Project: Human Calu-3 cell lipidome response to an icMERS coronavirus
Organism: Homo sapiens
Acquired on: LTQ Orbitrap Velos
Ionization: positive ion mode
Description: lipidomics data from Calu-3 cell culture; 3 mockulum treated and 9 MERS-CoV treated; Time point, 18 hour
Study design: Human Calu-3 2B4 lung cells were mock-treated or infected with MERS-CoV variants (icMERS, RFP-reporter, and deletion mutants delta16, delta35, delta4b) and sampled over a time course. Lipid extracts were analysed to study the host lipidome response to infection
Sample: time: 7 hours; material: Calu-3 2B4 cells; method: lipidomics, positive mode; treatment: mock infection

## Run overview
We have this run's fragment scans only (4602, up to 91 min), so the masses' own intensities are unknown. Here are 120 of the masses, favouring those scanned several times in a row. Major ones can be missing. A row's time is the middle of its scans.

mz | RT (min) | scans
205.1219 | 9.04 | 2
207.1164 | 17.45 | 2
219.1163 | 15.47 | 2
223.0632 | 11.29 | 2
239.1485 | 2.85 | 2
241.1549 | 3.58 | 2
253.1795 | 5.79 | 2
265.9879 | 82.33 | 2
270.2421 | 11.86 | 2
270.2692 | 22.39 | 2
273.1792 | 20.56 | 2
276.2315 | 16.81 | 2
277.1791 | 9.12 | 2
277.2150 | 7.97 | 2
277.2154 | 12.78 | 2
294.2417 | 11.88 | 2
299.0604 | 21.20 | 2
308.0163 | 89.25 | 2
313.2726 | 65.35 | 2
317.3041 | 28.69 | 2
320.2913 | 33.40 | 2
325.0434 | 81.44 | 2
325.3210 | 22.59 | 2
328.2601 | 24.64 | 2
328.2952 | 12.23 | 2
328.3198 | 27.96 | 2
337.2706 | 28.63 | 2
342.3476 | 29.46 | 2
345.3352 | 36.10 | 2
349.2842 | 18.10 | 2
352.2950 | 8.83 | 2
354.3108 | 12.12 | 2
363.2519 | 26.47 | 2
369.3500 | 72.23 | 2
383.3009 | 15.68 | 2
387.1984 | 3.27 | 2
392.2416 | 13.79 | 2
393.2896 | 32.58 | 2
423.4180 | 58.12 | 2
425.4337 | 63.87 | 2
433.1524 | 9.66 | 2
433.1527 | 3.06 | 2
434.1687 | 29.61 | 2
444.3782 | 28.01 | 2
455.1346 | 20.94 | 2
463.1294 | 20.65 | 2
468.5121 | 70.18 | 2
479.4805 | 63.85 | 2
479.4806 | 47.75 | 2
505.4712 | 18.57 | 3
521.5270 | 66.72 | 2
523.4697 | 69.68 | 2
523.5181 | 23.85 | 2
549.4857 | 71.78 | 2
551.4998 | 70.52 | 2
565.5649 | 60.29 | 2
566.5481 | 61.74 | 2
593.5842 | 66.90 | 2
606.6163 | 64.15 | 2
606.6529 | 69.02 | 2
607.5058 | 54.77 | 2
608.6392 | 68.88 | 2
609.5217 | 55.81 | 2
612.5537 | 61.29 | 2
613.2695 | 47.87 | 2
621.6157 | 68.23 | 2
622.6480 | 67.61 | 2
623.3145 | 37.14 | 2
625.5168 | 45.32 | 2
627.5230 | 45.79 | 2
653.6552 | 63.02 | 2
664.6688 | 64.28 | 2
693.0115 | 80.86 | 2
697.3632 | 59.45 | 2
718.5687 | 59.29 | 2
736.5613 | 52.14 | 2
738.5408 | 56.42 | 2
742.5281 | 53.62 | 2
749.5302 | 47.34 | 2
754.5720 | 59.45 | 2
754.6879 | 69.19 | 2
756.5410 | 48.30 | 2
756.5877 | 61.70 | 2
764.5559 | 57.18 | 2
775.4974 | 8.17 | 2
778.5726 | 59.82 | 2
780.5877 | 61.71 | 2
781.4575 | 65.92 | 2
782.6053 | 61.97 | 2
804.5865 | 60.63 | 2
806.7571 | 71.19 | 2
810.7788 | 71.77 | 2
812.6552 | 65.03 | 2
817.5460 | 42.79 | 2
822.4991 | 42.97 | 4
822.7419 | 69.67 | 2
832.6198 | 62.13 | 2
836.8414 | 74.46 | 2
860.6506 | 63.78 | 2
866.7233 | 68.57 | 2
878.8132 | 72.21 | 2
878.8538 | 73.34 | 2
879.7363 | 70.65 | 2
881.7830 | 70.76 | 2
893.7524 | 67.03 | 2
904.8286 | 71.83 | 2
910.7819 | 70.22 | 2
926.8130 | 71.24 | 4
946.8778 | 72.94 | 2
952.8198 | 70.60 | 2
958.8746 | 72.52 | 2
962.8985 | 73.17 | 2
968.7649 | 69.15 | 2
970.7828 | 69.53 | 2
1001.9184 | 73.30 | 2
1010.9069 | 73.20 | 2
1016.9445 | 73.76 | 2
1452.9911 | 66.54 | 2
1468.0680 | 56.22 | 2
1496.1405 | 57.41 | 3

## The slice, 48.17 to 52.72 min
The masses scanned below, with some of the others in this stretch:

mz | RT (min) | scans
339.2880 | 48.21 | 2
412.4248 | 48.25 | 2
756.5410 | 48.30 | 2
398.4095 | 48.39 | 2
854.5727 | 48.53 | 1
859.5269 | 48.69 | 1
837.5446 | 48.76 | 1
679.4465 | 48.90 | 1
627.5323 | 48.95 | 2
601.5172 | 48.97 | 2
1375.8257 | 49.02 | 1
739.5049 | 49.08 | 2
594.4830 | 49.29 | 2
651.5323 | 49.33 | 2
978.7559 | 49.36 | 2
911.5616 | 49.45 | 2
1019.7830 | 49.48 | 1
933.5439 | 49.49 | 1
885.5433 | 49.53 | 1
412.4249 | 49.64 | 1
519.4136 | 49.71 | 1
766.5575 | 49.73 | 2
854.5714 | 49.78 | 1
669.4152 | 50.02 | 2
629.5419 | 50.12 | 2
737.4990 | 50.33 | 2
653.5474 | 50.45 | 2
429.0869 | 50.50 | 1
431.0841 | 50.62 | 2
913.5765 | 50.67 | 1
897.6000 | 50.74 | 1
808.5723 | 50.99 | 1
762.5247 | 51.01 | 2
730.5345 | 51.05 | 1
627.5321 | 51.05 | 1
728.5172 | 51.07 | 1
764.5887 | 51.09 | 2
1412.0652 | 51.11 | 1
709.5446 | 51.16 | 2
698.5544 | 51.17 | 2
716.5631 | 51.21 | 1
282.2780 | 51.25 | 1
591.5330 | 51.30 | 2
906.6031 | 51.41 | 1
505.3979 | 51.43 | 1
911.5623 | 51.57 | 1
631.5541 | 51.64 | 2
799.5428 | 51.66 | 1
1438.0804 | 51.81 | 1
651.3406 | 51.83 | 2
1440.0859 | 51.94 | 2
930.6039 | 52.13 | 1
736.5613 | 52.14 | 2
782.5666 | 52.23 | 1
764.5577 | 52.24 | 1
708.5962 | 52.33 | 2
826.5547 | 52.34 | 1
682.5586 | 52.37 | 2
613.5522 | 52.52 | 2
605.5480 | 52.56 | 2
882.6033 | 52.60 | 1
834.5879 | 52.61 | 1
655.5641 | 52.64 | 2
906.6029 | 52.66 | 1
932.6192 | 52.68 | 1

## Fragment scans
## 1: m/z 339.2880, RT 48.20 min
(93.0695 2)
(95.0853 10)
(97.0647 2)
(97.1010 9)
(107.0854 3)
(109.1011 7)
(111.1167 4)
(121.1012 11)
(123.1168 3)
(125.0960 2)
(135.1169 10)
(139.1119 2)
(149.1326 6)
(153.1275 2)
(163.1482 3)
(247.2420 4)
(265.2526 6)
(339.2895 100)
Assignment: Likely formula C21H40O4 ([M+H-H2O]+, ion C21H39O3+). (p = 0.95). Likely class: Glycerolipids.
Assigned peaks:
- 93.0695 = C7H9+
- 95.0853 = C7H11+
- 97.0647 = C6H9O+
- 97.1010 = C7H13+
- 107.0854 = C8H11+
- 109.1011 = C8H13+
- 111.1167 = C8H15+
- 121.1012 = C9H13+
- 123.1168 = C9H15+
- 125.0960 = C8H13O+
- 135.1169 = C10H15+
- 139.1119 = C9H15O+
- 149.1326 = C11H17+ (C10H22O3 lost)
- 153.1275 = C10H17O+ (C11H22O2 lost)
- 163.1482 = C12H19+ (C9H20O3 lost)
- 247.2420 = C18H31+ (C3H8O3 lost)
- 265.2526 = C18H33O+ (C3H6O2 lost)
- 339.2895 = C21H39O3+ (precursor)

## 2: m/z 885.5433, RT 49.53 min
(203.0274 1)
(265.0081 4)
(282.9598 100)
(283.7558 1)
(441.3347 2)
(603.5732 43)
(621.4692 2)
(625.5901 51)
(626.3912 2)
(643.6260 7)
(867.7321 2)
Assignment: Ion formula probably C45H83NaO13P+. A better scan would help confirm this.

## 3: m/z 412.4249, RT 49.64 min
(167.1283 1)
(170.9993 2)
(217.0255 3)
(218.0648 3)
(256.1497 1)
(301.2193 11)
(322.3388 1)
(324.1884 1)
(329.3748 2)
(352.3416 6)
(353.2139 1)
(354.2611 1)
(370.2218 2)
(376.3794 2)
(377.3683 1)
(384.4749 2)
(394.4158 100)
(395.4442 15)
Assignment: Losses from the precursor: H2O to 394.4158. Candidate ion formulas, none certain: C25H54N3O+, score 0.16. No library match.

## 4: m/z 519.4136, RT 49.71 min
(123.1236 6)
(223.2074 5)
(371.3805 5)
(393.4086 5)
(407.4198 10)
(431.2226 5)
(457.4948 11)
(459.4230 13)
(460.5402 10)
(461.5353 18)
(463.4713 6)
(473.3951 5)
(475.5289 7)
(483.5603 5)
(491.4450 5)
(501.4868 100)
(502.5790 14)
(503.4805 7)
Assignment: Ion formula probably C31H55N2O4+. A better scan would help confirm this.

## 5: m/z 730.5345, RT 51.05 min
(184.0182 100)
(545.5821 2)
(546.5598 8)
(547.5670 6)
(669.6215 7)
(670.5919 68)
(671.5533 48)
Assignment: Ion formula probably C40H77NO8P+. A better scan would help confirm this. Much of the strong signal is not assigned to this ion.

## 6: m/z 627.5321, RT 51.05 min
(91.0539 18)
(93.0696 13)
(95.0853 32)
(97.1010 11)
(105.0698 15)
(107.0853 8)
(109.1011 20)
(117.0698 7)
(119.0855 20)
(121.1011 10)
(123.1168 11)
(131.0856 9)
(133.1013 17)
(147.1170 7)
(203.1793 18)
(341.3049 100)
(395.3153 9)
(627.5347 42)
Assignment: Ion formula probably C41H71O4+.
Assigned peaks:
- 91.0539 = C7H7+
- 93.0696 = C7H9+
- 95.0853 = C7H11+
- 97.1010 = C7H13+
- 105.0698 = C8H9+
- 107.0853 = C8H11+
- 109.1011 = C8H13+
- 117.0698 = C9H9+
- 119.0855 = C9H11+
- 121.1011 = C9H13+
- 123.1168 = C9H15+
- 131.0856 = C10H11+
- 133.1013 = C10H13+
- 147.1170 = C11H15+
- 203.1793 = C15H23+
- 341.3049 = C21H41O3+
- 395.3153 = C24H43O4+
- 627.5347 = C41H71O4+ (precursor)

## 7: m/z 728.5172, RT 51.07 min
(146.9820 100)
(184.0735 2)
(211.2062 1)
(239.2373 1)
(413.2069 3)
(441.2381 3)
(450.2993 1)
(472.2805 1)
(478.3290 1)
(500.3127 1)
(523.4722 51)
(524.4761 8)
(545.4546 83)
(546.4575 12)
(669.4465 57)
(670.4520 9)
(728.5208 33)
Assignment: Likely formula C38H76NO8P ([M+Na]+, ion C38H76NNaO8P+). (p = 0.90). Likely class: Glycerophospholipids.
Assigned peaks:
- 146.9820 = C2H5NaO4P+
- 523.4722 = C33H63O4+
- 669.4465 = C35H67NaO8P+ (C3H9N lost)
- 728.5208 = C38H76NNaO8P+ (precursor)

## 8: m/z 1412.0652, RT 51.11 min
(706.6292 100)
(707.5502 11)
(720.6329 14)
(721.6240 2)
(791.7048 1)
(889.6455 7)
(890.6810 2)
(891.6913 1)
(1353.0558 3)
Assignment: Ion formula probably C76H153N2O16P2+. Another ion of the same compound would help confirm this. Much of the strong signal is not assigned to this ion.

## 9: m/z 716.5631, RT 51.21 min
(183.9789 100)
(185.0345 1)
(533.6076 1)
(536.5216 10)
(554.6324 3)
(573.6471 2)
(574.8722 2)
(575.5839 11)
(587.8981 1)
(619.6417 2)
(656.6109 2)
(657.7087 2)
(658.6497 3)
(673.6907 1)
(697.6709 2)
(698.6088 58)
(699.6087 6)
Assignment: Ion formula probably C40H78NO9+. A better scan would help confirm this. Much of the strong signal is not assigned to this ion.

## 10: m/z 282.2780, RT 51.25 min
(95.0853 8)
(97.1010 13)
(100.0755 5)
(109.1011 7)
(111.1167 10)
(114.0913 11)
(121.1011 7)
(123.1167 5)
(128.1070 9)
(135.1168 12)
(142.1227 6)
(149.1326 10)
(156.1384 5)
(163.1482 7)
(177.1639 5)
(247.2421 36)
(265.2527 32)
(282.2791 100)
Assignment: Tentatively the lipid FA 18:1 amide (C18H35NO, [M+H]+). (p = 0.61).
Assigned peaks:
- 95.0853 = C7H11+ (C11H25NO lost)
- 97.1010 = C7H13+ (C11H23NO lost)
- 100.0755 = C5H10NO+ (C13H26 lost)
- 109.1011 = C8H13+ (C10H23NO lost)
- 111.1167 = C8H15+ (C10H21NO lost)
- 114.0913 = C6H12NO+ (C12H24 lost)
- 121.1011 = C9H13+
- 123.1167 = C9H15+ (C9H21NO lost)
- 128.1070 = C7H14NO+ (C11H22 lost)
- 135.1168 = C10H15+
- 142.1227 = C8H16NO+ (C10H20 lost)
- 149.1326 = C11H17+
- 156.1384 = C9H18NO+ (C9H18 lost)
- 247.2421 = C18H31+ (H2O + NH3 lost)
- 265.2527 = C18H33O+ (NH3 lost)
- 282.2791 = C18H36NO+ (precursor)

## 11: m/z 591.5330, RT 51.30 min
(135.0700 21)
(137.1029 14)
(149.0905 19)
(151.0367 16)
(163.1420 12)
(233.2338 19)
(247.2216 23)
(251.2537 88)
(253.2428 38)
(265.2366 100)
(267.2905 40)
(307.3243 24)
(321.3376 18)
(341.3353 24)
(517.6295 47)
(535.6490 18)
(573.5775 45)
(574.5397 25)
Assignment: Ion formula probably C38H71O4+. A better scan would help confirm this.

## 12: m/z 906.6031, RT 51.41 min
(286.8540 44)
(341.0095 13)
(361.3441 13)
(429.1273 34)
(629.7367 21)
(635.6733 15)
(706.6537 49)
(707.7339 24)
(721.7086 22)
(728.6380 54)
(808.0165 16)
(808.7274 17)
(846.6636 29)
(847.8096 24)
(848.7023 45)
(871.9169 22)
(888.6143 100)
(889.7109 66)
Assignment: Ion formula probably C47H89NO13P+. A better scan would help confirm this. Much of the strong signal is not assigned to this ion.

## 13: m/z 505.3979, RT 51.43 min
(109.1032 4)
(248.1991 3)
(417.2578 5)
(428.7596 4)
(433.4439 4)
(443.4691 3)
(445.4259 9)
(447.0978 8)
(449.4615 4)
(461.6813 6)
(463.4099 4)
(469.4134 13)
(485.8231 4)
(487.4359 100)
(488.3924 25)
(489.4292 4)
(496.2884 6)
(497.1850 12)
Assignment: Ion formula probably C30H53N2O4+. A better scan would help confirm this.

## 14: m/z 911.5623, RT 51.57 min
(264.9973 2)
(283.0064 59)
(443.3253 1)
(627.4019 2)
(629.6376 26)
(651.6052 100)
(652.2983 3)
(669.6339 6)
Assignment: Likely formula C47H85O13P ([M+Na]+, ion C47H85NaO13P+). A better scan would help confirm this. (p = 0.71)

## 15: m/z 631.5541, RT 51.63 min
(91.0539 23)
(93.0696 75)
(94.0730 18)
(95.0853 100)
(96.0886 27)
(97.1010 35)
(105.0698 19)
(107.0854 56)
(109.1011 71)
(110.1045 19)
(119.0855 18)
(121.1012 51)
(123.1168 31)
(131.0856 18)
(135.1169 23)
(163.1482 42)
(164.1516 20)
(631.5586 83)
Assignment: By mass alone: 163.1482 C12H19+, 135.1169 C10H15+, 131.0856 C10H11+, 123.1168 C9H15+, 121.1012 C9H13+, 119.0855 C9H11+, 109.1011 C8H13+, 107.0854 C8H11+, 105.0698 C8H9+, 97.1010 C7H13+, 95.0853 C7H11+, 93.0696 C7H9+, 91.0539 C7H7+. Candidate ion formulas, none certain: C43H71N2O+, score 0.21. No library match.

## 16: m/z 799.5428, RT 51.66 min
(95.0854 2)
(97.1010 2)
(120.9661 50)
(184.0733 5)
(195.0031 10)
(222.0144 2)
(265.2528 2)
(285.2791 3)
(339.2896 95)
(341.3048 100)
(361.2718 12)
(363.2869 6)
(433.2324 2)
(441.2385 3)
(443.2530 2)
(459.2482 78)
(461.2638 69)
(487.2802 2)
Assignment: Ion formula probably C42H81NaO10P+.
Assigned peaks:
- 195.0031 = C3H9NaO6P+
- 339.2896 = C21H39O3+
- 341.3048 = C21H41O3+
- 361.2718 = C21H38NaO3+
- 363.2869 = C21H40NaO3+
- 459.2482 = C21H41NaO7P+
- 461.2638 = C21H43NaO7P+

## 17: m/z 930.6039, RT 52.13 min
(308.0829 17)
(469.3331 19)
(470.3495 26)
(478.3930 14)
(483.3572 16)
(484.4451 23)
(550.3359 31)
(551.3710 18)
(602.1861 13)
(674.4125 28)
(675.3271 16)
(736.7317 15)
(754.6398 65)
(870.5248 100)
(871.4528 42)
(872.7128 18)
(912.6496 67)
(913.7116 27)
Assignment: Ion formula probably C49H89NO13P+. A better scan would help confirm this.

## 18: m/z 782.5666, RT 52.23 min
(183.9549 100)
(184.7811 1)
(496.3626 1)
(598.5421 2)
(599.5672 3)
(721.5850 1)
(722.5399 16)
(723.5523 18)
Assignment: Ion formula probably C44H81NO8P+. (p = 0.83) Likely class: Glycerophospholipids. A better scan would help confirm this.

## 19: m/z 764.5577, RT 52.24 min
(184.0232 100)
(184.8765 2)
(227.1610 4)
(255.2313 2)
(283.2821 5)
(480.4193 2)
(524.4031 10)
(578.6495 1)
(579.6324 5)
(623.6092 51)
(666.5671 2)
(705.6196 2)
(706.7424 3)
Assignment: Ion formula probably C44H79NO7P+. A better scan would help confirm this.

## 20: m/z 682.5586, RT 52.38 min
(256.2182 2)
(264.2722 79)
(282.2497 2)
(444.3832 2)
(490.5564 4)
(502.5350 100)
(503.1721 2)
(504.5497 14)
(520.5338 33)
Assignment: Likely the lipid HexCer 34:1;O2 (C40H77NO8, [M+H-H2O]+). (p = 0.73).
Assigned peaks:
- 502.5350 = C35H68N+ (C5H8O7 lost)
- 504.5497 = C35H70N+ (C5H6O7 lost)

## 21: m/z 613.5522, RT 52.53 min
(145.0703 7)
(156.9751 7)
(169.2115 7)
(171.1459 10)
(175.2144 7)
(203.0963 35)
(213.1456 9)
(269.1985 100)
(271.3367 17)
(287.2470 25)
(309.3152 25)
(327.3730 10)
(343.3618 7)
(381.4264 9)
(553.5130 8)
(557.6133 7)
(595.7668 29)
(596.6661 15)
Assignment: Ion formula probably C41H73O3+. A better scan would help confirm this. Much of the strong signal is not assigned to this ion.

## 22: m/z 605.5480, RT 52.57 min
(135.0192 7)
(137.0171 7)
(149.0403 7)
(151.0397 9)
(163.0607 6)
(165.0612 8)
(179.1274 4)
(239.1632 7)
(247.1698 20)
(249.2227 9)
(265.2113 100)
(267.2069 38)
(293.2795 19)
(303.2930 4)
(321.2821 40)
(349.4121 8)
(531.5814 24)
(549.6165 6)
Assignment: Ion formula probably C39H73O4+. A better scan would help confirm this.

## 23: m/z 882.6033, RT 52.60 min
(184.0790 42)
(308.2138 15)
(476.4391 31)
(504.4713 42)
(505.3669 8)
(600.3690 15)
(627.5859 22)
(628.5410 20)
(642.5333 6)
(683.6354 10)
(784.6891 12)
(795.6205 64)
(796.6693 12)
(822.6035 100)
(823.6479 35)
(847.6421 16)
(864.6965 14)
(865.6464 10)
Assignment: Ion formula probably C45H89NO13P+. Another ion of the same compound would help confirm this.

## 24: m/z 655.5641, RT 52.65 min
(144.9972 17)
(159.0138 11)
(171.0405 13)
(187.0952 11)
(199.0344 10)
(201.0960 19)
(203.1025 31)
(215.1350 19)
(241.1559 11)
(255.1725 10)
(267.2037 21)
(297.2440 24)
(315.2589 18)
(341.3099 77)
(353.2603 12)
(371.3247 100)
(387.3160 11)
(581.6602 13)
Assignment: Ion formula C43H75O4+; adduct and structure open. A better scan would help confirm this. Much of the strong signal is not assigned to this ion.

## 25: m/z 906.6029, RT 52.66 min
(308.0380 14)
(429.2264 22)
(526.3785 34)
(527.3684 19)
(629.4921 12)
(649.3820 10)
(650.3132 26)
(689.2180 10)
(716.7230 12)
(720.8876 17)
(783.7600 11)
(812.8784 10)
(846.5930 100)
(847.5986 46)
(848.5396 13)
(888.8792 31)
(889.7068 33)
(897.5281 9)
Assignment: Ion formula probably C47H89NO13P+. A better scan would help confirm this.

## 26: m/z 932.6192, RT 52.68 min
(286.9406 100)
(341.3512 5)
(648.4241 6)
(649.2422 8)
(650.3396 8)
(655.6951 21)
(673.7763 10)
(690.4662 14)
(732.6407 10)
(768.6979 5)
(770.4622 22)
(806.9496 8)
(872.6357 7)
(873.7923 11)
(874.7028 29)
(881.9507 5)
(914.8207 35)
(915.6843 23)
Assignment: Ion formula probably C49H91NO13P+. Much of the strong signal is not assigned to this ion.

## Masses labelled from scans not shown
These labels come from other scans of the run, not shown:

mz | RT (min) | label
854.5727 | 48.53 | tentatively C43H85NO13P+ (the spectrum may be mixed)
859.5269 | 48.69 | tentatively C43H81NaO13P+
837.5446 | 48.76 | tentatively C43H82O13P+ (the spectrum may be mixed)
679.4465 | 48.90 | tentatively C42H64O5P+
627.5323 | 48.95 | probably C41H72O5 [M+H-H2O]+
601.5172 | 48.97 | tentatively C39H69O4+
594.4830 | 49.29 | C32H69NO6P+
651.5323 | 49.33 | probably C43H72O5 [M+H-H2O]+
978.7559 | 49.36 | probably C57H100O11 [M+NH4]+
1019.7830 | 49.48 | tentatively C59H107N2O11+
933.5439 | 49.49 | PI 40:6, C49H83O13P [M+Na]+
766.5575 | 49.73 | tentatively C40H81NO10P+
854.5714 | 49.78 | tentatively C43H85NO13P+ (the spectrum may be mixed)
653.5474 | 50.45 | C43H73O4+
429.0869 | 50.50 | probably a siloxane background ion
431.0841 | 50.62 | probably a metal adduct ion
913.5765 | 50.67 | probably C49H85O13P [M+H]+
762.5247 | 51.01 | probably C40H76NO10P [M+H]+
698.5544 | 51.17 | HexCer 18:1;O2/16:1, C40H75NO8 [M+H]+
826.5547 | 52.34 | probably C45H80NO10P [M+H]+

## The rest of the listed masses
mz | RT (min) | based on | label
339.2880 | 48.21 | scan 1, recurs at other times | probably C21H40O4 [M+H-H2O]+ (perhaps background, or a peak's tail)
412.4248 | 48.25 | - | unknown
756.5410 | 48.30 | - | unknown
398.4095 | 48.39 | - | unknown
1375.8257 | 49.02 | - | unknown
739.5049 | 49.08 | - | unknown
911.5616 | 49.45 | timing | probably [M+H]+ of the molecule that gives 933.5439 (PI 40:6)
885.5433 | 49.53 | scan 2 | tentatively C45H83NaO13P+
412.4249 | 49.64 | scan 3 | unknown
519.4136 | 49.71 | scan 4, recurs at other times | tentatively C31H55N2O4+ (perhaps background, or a peak's tail)
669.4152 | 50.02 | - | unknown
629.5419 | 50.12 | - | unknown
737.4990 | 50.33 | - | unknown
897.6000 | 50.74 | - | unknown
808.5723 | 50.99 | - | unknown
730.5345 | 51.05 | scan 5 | tentatively C40H77NO8P+ (the spectrum may be mixed)
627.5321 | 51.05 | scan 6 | tentatively C41H71O4+
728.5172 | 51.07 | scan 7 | probably C38H76NO8P [M+Na]+
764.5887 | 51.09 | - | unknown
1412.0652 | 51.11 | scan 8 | tentatively C76H153N2O16P2+ (the spectrum may be mixed)
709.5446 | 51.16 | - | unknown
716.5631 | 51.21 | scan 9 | tentatively C40H78NO9+ (the spectrum may be mixed)
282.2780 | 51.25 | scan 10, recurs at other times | tentatively FA 18:1 amide, C18H35NO [M+H]+, usually a lab contaminant (perhaps background, or a peak's tail)
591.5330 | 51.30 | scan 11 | tentatively C38H71O4+
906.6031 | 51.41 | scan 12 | tentatively C47H89NO13P+ (the spectrum may be mixed)
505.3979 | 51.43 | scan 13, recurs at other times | tentatively C30H53N2O4+ (perhaps background, or a peak's tail)
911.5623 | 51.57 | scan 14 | probably C47H85O13P [M+Na]+
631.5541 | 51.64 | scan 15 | unknown
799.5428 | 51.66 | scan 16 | tentatively C42H81NaO10P+
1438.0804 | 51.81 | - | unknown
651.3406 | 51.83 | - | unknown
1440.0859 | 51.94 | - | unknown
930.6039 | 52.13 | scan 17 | tentatively C49H89NO13P+
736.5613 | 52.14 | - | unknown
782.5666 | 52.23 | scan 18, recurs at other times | tentatively C44H81NO8P+ (perhaps background, or a peak's tail)
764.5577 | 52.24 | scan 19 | tentatively C44H79NO7P+
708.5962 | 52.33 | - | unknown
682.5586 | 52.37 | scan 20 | likely HexCer 34:1;O2, C40H77NO8 [M+H-H2O]+
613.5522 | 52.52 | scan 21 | tentatively C41H73O3+ (the spectrum may be mixed)
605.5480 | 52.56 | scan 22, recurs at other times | tentatively C39H73O4+ (perhaps background, or a peak's tail)
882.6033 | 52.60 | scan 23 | tentatively C45H89NO13P+
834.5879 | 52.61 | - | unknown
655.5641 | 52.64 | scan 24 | probably C43H75O4+ (the spectrum may be mixed)
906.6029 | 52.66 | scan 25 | tentatively C47H89NO13P+
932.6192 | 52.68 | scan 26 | tentatively C49H91NO13P+ (the spectrum may be mixed)

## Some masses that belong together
- At 49.49 min, 2 masses probably come from one molecule, PI 40:6 (C49H83O13P): 933.5439 [M+Na]+ and 911.5616 [M+H]+.